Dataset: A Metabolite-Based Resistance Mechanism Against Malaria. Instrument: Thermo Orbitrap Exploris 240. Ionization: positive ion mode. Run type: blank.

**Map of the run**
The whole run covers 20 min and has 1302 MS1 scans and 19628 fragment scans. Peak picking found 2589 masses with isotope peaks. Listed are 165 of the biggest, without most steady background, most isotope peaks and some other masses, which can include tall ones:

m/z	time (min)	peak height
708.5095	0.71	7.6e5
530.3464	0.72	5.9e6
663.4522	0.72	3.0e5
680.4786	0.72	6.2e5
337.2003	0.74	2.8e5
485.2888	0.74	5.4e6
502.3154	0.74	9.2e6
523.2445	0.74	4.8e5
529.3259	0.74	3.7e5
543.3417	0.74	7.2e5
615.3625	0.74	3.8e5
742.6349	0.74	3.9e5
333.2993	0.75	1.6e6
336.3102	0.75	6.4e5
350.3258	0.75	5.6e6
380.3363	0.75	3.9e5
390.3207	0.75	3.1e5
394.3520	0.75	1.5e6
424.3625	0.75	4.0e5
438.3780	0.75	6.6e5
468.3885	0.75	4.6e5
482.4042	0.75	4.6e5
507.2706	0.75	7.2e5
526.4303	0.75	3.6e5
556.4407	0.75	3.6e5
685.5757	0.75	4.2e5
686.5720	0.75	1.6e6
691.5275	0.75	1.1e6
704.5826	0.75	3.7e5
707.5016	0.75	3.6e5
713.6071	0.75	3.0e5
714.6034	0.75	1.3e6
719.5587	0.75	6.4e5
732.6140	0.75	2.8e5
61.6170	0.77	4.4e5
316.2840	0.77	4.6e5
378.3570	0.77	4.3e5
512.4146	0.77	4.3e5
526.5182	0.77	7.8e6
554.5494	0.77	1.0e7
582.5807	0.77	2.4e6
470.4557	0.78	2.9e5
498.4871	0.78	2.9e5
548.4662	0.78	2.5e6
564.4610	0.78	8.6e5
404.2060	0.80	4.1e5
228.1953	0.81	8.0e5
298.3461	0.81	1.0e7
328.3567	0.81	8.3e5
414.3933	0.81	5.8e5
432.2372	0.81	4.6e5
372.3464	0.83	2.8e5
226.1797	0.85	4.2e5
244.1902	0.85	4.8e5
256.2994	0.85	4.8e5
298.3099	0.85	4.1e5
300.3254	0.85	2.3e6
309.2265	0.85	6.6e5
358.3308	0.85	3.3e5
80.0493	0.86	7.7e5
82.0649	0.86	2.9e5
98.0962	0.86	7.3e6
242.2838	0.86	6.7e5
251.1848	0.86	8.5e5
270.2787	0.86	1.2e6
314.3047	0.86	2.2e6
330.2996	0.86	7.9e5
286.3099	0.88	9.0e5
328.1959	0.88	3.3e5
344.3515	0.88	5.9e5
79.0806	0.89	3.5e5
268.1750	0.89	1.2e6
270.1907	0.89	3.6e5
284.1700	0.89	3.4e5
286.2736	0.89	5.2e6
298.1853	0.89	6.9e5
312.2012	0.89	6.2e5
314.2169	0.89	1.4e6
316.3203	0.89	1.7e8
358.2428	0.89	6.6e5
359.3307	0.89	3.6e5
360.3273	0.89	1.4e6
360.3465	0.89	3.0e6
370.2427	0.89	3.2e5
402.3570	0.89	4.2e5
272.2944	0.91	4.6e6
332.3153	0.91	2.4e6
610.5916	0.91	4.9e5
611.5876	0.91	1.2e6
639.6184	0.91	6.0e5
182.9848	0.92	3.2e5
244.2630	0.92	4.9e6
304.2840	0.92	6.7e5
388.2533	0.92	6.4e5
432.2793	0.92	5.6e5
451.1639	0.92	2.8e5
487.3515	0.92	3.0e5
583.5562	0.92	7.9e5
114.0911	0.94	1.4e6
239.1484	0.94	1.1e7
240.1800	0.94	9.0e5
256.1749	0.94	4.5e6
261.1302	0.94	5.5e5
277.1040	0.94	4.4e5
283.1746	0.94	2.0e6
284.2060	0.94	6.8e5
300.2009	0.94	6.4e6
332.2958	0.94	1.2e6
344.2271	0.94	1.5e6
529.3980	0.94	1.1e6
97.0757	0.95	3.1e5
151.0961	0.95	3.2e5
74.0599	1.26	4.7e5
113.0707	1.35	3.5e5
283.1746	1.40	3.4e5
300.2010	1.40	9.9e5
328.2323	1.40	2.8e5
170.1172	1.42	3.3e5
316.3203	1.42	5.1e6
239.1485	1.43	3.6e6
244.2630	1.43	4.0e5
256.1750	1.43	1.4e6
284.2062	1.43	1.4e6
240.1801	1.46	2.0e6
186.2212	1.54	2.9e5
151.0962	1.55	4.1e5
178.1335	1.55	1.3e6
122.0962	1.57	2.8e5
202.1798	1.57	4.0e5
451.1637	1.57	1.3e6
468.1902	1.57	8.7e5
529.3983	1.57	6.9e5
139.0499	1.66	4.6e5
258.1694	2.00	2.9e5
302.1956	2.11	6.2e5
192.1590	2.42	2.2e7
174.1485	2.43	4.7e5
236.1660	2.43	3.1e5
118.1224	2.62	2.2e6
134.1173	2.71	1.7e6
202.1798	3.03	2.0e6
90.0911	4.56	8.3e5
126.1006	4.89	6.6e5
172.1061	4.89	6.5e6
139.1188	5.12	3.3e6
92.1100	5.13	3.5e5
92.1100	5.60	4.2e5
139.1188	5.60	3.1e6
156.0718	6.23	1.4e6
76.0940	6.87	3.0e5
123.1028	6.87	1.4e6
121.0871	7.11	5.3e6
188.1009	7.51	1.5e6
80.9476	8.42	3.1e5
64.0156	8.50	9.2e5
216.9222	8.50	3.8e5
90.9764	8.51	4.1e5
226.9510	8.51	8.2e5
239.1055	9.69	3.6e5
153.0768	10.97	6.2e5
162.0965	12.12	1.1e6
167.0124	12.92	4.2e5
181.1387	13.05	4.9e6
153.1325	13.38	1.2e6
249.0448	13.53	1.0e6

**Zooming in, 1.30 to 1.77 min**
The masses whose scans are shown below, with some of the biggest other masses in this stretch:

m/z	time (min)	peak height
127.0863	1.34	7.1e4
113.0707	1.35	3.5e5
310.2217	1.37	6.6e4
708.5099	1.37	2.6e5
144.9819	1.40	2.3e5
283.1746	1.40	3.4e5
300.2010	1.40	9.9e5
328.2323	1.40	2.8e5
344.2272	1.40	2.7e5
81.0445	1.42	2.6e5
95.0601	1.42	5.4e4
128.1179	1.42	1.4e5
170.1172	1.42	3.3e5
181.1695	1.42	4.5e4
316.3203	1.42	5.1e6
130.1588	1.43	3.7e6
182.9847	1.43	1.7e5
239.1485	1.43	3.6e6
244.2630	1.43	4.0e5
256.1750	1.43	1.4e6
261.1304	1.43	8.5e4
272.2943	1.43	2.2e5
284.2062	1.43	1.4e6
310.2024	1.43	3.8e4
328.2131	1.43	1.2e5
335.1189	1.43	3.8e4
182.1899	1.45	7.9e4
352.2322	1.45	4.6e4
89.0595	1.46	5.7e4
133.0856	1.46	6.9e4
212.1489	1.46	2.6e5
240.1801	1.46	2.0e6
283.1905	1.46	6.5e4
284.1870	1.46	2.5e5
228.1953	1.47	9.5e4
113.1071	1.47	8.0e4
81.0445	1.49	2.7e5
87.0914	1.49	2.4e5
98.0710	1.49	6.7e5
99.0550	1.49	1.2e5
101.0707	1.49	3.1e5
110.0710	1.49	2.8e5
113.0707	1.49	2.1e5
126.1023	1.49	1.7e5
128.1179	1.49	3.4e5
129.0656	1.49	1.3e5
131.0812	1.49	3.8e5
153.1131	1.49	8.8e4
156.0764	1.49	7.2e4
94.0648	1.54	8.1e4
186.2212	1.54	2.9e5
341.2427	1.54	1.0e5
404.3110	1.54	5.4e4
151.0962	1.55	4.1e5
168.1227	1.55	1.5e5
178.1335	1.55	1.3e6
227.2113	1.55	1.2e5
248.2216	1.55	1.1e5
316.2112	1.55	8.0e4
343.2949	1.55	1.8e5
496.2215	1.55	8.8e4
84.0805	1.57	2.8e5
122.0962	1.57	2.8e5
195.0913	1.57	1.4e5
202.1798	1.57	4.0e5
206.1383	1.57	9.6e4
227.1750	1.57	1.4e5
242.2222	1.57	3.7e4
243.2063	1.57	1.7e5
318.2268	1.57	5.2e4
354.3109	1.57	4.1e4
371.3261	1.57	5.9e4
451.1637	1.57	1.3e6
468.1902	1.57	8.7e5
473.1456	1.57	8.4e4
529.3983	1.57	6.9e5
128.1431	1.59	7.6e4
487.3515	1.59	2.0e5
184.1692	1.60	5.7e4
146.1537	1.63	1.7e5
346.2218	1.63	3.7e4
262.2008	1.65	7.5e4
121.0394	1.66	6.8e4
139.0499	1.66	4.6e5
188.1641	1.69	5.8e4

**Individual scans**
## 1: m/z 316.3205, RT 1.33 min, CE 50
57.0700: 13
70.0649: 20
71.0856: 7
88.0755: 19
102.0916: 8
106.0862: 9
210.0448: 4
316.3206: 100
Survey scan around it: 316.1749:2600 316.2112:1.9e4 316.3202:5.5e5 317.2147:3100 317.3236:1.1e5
The ion is C19H42NO2+. Estimated probability 1.00.
Peak formulas, by exact mass: 57.0700 C4H9+; 71.0856 C5H11+; 316.3206 precursor

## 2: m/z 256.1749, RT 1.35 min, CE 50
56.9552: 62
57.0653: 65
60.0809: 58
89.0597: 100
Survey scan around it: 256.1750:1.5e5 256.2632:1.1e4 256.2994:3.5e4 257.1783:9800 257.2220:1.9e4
The ion is C10H26NO6+. Another ion of the same compound would help confirm this. Estimated probability 0.96.
Peak formulas, by exact mass: 89.0597 C4H9O2+

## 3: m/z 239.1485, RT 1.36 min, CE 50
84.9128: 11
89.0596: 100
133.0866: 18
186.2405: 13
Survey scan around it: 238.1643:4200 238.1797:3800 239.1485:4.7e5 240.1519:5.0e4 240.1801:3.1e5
Elutes with scan 2, and together they fit one molecule, C10H22O6, as [M+NH4]+ there and [M+H]+ here. So this ion is probably C10H23O6+.
Peak formulas, by exact mass: 89.0596 C4H9O2+; 133.0866 C6H13O3+
Structure candidates for C10H22O6 [M+H]+, most likely first: 0.37 pentaethylene glycol, OCCOCCOCCOCCOCCO; 0.63 something else

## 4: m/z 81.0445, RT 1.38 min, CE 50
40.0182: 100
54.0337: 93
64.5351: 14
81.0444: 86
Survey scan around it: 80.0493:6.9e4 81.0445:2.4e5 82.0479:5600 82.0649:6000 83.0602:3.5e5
The ion is C4H5N2+. Estimated probability 0.99.
Peak formulas, by exact mass: 40.0182 C2H2N+ (loss of C2H3N); 54.0337 C3H4N+ (loss of HCN); 81.0444 precursor

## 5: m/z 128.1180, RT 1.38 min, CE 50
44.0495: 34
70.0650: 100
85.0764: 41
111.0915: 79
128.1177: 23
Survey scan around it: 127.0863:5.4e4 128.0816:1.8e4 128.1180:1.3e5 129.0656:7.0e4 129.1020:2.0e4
The ion is C6H14N3+. Estimated probability 1.00.
Peak formulas, by exact mass: 44.0495 C2H6N+ (loss of C4H8N2); 70.0650 C4H8N+ (loss of C2H6N2); 85.0764 C4H9N2+ (loss of C2H5N); 111.0915 C6H11N2+ (loss of NH3); 128.1177 precursor

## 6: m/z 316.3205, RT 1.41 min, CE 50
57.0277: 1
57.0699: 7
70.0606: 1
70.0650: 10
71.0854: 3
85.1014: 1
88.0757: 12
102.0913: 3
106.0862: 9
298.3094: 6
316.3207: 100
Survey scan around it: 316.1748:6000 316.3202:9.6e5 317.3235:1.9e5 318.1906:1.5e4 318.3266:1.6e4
The ion is C19H42NO2+. Estimated probability 1.00.
Peak formulas, by exact mass: 57.0699 C4H9+; 71.0854 C5H11+; 85.1014 C6H13+; 298.3094 C19H40NO+ (loss of H2O); 316.3207 precursor

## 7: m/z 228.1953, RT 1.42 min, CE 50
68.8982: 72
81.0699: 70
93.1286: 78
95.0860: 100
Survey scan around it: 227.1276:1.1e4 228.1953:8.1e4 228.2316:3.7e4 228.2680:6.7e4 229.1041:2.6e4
The ion is C13H26NO2+. Estimated probability 1.00.
Peak formulas, by exact mass: 81.0699 C6H9+; 95.0860 C7H11+
Structure candidates for C13H22O2 [M+NH4]+, most likely first: 0.09 1,5-Dimethyl-1-vinylhex-4-enyl propionate, C=CC(C)(CCC=C(C)C)OC(=O)CC; 0.04 Neryl propionate, CCC(=O)OCC=C(C)CCC=C(C)C; 0.87 something else

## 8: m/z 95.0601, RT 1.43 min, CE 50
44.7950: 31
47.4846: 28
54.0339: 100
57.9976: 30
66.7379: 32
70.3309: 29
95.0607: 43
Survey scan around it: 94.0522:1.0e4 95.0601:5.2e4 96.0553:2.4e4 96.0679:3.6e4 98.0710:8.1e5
Tentative composition C5H7N2+. Another ion of the same compound would help confirm this. Some main peaks are unassigned, so the spectrum may be mixed.

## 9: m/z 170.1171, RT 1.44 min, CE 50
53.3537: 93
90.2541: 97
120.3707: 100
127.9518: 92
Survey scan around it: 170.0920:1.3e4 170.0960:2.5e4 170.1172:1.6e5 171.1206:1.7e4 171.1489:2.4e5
Tentative composition C9H16NO2+. Another ion of the same compound would help confirm this. Some main peaks are unassigned, so the spectrum may be mixed.

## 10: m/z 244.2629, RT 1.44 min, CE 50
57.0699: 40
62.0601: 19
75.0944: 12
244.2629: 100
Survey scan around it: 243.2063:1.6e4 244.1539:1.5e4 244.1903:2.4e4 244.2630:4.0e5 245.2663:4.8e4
The ion is C15H34NO+. Estimated probability 1.00.
Peak formulas, by exact mass: 57.0699 C4H9+; 62.0601 C2H8NO+; 244.2629 precursor
Structure candidates for C15H33NO [M+H]+, most likely first: 0.25 laurixamine, CCCCCCCCCCCCOCCCN; 0.04 2-(11-methyldodecoxy)ethanamine, CC(C)CCCCCCCCCCOCCN; 0.71 something else

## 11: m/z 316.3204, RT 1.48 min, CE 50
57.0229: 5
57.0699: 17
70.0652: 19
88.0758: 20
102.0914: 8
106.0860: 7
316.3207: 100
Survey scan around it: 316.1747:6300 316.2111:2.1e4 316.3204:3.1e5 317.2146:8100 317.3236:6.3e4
The ion is C19H42NO2+. Estimated probability 1.00.
Peak formulas, by exact mass: 57.0699 C4H9+; 316.3207 precursor

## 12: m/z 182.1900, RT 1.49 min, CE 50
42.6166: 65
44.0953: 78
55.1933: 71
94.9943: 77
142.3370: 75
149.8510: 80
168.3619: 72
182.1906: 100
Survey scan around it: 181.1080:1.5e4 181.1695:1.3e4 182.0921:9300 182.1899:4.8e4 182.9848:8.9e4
The ion is C12H24N+. A better scan would help confirm this. Some main peaks are unassigned, so the spectrum may be mixed.

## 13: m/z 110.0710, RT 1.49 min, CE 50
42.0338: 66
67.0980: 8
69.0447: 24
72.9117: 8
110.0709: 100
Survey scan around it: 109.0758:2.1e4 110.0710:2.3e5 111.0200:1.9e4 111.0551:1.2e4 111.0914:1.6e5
The ion is C5H8N3+. Estimated probability 1.00.
Peak formulas, by exact mass: 42.0338 C2H4N+ (loss of C3H4N2); 69.0447 C3H5N2+ (loss of C2H3N); 110.0709 precursor

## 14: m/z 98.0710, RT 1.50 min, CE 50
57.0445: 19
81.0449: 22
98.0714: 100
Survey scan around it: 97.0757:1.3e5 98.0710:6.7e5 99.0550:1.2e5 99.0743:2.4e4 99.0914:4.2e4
The ion is C4H8N3+. Estimated probability 1.00.
Peak formulas, by exact mass: 57.0445 C2H5N2+ (loss of C2H3N); 81.0449 C4H5N2+ (loss of NH3); 98.0714 precursor

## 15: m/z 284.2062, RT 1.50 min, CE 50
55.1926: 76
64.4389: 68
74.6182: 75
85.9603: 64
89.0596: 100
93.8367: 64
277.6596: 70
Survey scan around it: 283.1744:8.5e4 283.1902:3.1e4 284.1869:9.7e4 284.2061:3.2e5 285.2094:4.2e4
The ion is C12H30NO6+. A better scan would help confirm this. Some main peaks are unassigned, so the spectrum may be mixed.

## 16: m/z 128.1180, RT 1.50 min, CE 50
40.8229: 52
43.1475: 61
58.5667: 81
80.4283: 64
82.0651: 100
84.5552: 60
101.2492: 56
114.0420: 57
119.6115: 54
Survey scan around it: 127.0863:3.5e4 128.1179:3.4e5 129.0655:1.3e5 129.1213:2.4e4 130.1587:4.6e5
The ion is C6H14N3+. A better scan would help confirm this. Some main peaks are unassigned, so the spectrum may be mixed.

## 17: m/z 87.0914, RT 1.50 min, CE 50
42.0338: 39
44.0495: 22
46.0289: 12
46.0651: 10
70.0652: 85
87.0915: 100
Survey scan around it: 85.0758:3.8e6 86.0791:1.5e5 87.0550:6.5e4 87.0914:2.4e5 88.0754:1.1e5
C4H11N2+; most likely C4H10N2 as [M+H]+. No structure assigned. Estimated probability 0.98.
Peak formulas, by exact mass: 42.0338 C2H4N+ (loss of C2H7N); 44.0495 C2H6N+ (loss of C2H5N); 46.0651 C2H8N+ (loss of C2H3N); 70.0652 C4H8N+ (loss of NH3); 87.0915 precursor
Structure candidates for C4H10N2 [M+H]+, most likely first: 0.08 N'-ethylethene-1,2-diamine, CCNC=CN; 0.08 Piperazine, C1CNCCN1; 0.04 N'-ethylethanimidamide, CCN=C(C)N; 0.80 something else

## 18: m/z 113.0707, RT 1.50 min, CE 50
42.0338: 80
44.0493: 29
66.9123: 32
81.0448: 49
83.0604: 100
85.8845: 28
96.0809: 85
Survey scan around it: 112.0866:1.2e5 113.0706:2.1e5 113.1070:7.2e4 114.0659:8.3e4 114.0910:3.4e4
The ion is C5H9N2O+. Estimated probability 1.00.
Peak formulas, by exact mass: 42.0338 C2H4N+ (loss of C3H5NO); 44.0493 C2H6N+ (loss of C3H3NO); 81.0448 C4H5N2+ (loss of CH4O); 83.0604 C4H7N2+ (loss of CH2O)

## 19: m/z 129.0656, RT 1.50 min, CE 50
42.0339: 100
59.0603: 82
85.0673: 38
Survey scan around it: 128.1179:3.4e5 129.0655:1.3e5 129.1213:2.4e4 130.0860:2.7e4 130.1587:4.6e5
The ion is C5H9N2O2+. Estimated probability 0.97.
Peak formulas, by exact mass: 42.0339 C2H4N+ (loss of C3H5NO2); 59.0603 C2H7N2+ (loss of C3H2O2)

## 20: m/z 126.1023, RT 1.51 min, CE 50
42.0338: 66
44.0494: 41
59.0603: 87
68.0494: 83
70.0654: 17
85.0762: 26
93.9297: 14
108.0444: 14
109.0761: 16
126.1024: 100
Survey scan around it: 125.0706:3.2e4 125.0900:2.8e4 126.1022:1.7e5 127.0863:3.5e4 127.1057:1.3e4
C6H12N3+; most likely C6H11N3 as [M+H]+. No structure assigned. Estimated probability 0.98.
Peak formulas, by exact mass: 42.0338 C2H4N+ (loss of C4H8N2); 44.0494 C2H6N+ (loss of C4H6N2); 59.0603 C2H7N2+ (loss of C4H5N); 68.0494 C4H6N+ (loss of C2H6N2); 70.0654 C4H8N+ (loss of C2H4N2); 85.0762 C4H9N2+ (loss of C2H3N); 109.0761 C6H9N2+ (loss of NH3); 126.1024 precursor

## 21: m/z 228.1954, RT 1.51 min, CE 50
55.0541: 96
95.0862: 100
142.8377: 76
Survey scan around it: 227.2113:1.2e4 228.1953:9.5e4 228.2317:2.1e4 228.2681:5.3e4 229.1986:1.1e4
The ion is C13H26NO2+. Estimated probability 0.98.
Peak formulas, by exact mass: 55.0541 C4H7+; 95.0862 C7H11+

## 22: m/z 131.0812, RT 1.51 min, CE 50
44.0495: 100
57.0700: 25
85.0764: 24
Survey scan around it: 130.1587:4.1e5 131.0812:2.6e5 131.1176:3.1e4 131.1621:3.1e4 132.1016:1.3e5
The ion is C5H11N2O2+. Estimated probability 0.92.
Peak formulas, by exact mass: 44.0495 C2H6N+ (loss of C3H5NO2); 57.0700 C4H9+ (loss of CH2N2O2); 85.0764 C4H9N2+ (loss of CH2O2)
Structure candidates for C5H10N2O2 [M+H]+, most likely first: 0.07 piperazine-2-carboxylic acid, O=C(O)C1CNCCN1; 0.04 Cucurbitin, NC1(C(=O)O)CCNC1; 0.89 something else

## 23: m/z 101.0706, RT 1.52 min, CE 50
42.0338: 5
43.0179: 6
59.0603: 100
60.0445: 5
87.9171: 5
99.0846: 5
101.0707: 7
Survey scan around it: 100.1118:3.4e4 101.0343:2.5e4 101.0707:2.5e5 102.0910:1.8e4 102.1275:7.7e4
C4H9N2O+; most likely C4H8N2O as [M+H]+. No structure assigned. Estimated probability 0.99.
Peak formulas, by exact mass: 42.0338 C2H4N+ (loss of C2H5NO); 43.0179 C2H3O+ (loss of C2H6N2); 59.0603 C2H7N2+ (loss of C2H2O); 60.0445 C2H6NO+ (loss of C2H3N); 101.0707 precursor

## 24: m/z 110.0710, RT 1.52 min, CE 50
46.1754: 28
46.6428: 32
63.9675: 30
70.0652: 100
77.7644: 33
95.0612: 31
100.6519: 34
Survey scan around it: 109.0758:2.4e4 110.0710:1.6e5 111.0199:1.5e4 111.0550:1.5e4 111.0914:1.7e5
The ion is C5H8N3+. A better scan would help confirm this. Some main peaks are unassigned, so the spectrum may be mixed.

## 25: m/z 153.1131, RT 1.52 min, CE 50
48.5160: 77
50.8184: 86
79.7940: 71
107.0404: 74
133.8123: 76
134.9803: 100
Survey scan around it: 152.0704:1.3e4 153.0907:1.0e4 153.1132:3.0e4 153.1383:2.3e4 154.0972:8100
The ion is C7H13N4+. A better scan would help confirm this. Some main peaks are unassigned, so the spectrum may be mixed. The spectrum may be mixed.

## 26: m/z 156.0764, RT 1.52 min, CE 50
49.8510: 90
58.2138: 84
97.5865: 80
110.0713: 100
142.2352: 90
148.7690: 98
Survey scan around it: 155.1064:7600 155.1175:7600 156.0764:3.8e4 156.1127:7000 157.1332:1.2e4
The ion is C6H10N3O2+. Another ion of the same compound would help confirm this. Some main peaks are unassigned, so the spectrum may be mixed.

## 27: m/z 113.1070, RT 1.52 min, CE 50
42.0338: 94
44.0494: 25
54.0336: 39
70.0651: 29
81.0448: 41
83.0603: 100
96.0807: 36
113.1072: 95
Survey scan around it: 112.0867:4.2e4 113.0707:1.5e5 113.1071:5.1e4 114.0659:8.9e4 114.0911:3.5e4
C6H13N2+; most likely C6H12N2 as [M+H]+. No structure assigned. Estimated probability 1.00.
Peak formulas, by exact mass: 42.0338 C2H4N+ (loss of C4H9N); 44.0494 C2H6N+ (loss of C4H7N); 54.0336 C3H4N+ (loss of C3H9N); 70.0651 C4H8N+ (loss of C2H5N); 83.0603 C4H7N2+ (loss of C2H6); 96.0807 C6H10N+ (loss of NH3); 113.1072 precursor
Structure candidates for C6H12N2 [M+H]+, most likely first: 0.11 1,4-Diazabicyclo[2.2.2]octane, C1CN2CCN1CC2; 0.07 5,6-dimethyl-1,2,3,6-tetrahydropyrazine, CC1=NCCNC1C; 0.04 2,4,5-trimethyl-2,3-dihydro-1H-imidazole, CC1=C(C)NC(C)N1; 0.03 1,2,3,6,7,8-hexahydro-1,4-diazocine, C1=NCCNCCC1; 0.75 something else

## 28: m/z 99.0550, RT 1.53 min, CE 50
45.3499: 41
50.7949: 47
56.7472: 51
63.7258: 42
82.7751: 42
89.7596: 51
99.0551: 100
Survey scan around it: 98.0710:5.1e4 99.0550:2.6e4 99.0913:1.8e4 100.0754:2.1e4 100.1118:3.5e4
The ion is C4H7N2O+. Another ion of the same compound would help confirm this. Some main peaks are unassigned, so the spectrum may be mixed.

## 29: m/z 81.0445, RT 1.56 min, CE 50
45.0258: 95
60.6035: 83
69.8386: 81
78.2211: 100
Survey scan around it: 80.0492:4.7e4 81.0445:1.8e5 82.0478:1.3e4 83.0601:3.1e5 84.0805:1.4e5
The ion is C4H5N2+. Another ion of the same compound would help confirm this. Some main peaks are unassigned, so the spectrum may be mixed.

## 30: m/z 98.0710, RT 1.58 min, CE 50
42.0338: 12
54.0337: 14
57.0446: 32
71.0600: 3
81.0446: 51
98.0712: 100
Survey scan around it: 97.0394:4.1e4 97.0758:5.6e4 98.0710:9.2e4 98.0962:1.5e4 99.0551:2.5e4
The ion is C4H8N3+. Estimated probability 1.00.
Peak formulas, by exact mass: 42.0338 C2H4N+ (loss of C2H4N2); 54.0337 C3H4N+ (loss of CH4N2); 57.0446 C2H5N2+ (loss of C2H3N); 71.0600 C3H7N2+ (loss of HCN); 81.0446 C4H5N2+ (loss of NH3); 98.0712 precursor

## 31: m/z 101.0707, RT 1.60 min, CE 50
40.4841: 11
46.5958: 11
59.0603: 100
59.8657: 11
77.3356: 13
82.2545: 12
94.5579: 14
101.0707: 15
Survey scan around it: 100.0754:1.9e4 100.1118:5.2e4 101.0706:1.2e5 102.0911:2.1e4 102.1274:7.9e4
C4H9N2O+; most likely C4H8N2O as [M+H]+. No structure assigned. A better scan would help confirm this. Estimated probability 0.90.
Peak formulas, by exact mass: 59.0603 C2H7N2+ (loss of C2H2O); 101.0707 precursor

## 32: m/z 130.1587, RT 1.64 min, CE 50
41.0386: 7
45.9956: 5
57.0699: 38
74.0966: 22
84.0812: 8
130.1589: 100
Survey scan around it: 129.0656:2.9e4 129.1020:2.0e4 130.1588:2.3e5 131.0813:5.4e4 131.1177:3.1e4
The ion is C8H20N+. Estimated probability 1.00. Likely class: Organonitrogen compounds.
Peak formulas, by exact mass: 41.0386 C3H5+; 57.0699 C4H9+ (loss of C4H11N); 74.0966 C4H12N+ (loss of C4H8); 130.1589 precursor

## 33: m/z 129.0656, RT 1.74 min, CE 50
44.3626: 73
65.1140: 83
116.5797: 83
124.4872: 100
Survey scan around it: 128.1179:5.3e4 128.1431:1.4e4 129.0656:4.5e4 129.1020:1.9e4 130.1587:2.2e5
The ion is C5H9N2O2+. A better scan would help confirm this. Some main peaks are unassigned, so the spectrum may be mixed.

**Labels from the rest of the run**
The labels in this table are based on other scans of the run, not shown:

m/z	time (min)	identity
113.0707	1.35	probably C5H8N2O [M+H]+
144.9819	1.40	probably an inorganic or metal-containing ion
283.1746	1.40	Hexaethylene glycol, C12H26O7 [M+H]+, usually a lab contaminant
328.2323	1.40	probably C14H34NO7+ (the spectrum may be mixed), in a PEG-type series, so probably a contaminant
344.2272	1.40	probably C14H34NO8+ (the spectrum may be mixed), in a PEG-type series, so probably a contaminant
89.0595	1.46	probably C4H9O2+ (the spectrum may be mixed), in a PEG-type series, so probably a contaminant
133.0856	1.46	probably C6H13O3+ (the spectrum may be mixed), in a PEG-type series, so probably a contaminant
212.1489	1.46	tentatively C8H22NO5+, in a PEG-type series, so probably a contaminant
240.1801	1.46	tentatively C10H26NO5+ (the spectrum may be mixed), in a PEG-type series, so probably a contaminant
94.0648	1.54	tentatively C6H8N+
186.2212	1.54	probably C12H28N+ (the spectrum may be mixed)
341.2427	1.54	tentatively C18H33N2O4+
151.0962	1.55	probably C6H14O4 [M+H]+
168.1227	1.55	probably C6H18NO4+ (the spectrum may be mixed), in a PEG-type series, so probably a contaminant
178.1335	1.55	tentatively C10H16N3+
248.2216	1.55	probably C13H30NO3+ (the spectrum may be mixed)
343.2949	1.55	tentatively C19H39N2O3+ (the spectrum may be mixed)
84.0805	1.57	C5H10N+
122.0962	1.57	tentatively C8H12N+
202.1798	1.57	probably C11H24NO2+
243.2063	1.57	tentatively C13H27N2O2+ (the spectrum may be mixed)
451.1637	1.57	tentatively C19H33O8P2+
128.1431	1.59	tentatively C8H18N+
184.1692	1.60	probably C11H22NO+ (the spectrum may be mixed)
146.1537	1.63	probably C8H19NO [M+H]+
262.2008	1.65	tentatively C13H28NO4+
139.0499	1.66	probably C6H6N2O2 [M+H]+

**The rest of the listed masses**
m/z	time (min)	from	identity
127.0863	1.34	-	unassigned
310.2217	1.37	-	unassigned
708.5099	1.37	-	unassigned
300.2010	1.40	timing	probably [M+NH4]+ of the molecule that gives 283.1746 (Hexaethylene glycol), usually a lab contaminant
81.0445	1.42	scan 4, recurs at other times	C4H5N2+ (perhaps background, or a peak's tail)
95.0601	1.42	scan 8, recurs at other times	tentatively C5H7N2+ (the spectrum may be mixed) (perhaps background, or a peak's tail)
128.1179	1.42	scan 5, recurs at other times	C6H14N3+ (perhaps background, or a peak's tail)
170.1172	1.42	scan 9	tentatively C9H16NO2+ (the spectrum may be mixed)
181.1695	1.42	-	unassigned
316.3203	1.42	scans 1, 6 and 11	C19H42NO2+
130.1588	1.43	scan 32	C8H20N+
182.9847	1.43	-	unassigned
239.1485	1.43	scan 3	probably C10H22O6 [M+H]+
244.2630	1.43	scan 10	C15H34NO+
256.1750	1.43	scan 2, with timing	probably [M+NH4]+ of the molecule that gives 239.1485 (C10H22O6)
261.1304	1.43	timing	probably [M+Na]+ of the molecule that gives 239.1485 (C10H22O6)
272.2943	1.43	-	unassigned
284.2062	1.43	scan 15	probably C12H30NO6+ (the spectrum may be mixed), in a PEG-type series, so probably a contaminant
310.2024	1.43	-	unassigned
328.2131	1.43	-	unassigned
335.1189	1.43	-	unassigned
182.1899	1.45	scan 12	probably C12H24N+ (the spectrum may be mixed)
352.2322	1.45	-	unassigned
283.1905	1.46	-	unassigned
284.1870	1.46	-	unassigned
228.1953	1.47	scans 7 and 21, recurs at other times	C13H26NO2+ (perhaps background, or a peak's tail)
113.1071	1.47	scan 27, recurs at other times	probably C6H12N2 [M+H]+ (perhaps background, or a peak's tail)
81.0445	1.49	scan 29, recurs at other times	probably C4H5N2+ (the spectrum may be mixed) (perhaps background, or a peak's tail)
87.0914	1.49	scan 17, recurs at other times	probably C4H10N2 [M+H]+ (perhaps background, or a peak's tail)
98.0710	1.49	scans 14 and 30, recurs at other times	C4H8N3+ (perhaps background, or a peak's tail)
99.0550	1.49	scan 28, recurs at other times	probably C4H7N2O+ (the spectrum may be mixed) (perhaps background, or a peak's tail)
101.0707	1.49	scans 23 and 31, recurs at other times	probably C4H8N2O [M+H]+ (perhaps background, or a peak's tail)
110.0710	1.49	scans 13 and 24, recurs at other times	C5H8N3+ (perhaps background, or a peak's tail)
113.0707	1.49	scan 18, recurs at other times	C5H9N2O+ (perhaps background, or a peak's tail)
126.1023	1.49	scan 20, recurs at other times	probably C6H11N3 [M+H]+ (perhaps background, or a peak's tail)
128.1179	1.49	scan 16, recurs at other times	probably C6H14N3+ (the spectrum may be mixed) (perhaps background, or a peak's tail)
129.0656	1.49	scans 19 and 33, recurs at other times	C5H9N2O2+ (perhaps background, or a peak's tail)
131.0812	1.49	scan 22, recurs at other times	C5H11N2O2+ (perhaps background, or a peak's tail)
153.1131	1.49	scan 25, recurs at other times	probably C7H13N4+ (the spectrum may be mixed) (perhaps background, or a peak's tail)
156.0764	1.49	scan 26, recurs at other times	probably C6H10N3O2+ (the spectrum may be mixed) (perhaps background, or a peak's tail)
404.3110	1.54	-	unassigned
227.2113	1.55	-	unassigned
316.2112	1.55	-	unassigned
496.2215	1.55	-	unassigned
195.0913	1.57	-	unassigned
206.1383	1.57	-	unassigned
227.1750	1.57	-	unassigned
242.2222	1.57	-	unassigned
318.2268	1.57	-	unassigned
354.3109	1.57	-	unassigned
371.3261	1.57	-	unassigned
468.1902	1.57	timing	probably [M+NH4]+ of the molecule that gives 451.1637 (tentatively C19H32O8P2)
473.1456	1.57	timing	probably [M+Na]+ of the molecule that gives 451.1637 (tentatively C19H32O8P2)
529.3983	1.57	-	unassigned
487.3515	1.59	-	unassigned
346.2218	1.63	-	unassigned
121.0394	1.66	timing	probably [M+H-H2O]+ of the molecule that gives 139.0499 (C6H6N2O2)
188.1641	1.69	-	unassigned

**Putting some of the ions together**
- At 1.40 min, 2 masses probably come from one molecule, Hexaethylene glycol (C12H26O7), usually a lab contaminant: 283.1746 [M+H]+ and 300.2010 [M+NH4]+.
- At 1.43 min, 3 masses probably come from one molecule, C10H22O6: 239.1485 [M+H]+, 261.1304 [M+Na]+ and 256.1750 [M+NH4]+.
- At 1.57 min, 3 masses probably come from one molecule, C19H32O8P2: 451.1637 [M+H]+, 473.1456 [M+Na]+ and 468.1902 [M+NH4]+.
- At 1.66 min, 2 masses probably come from one molecule, C6H6N2O2: 139.0499 [M+H]+ and 121.0394 [M+H-H2O]+.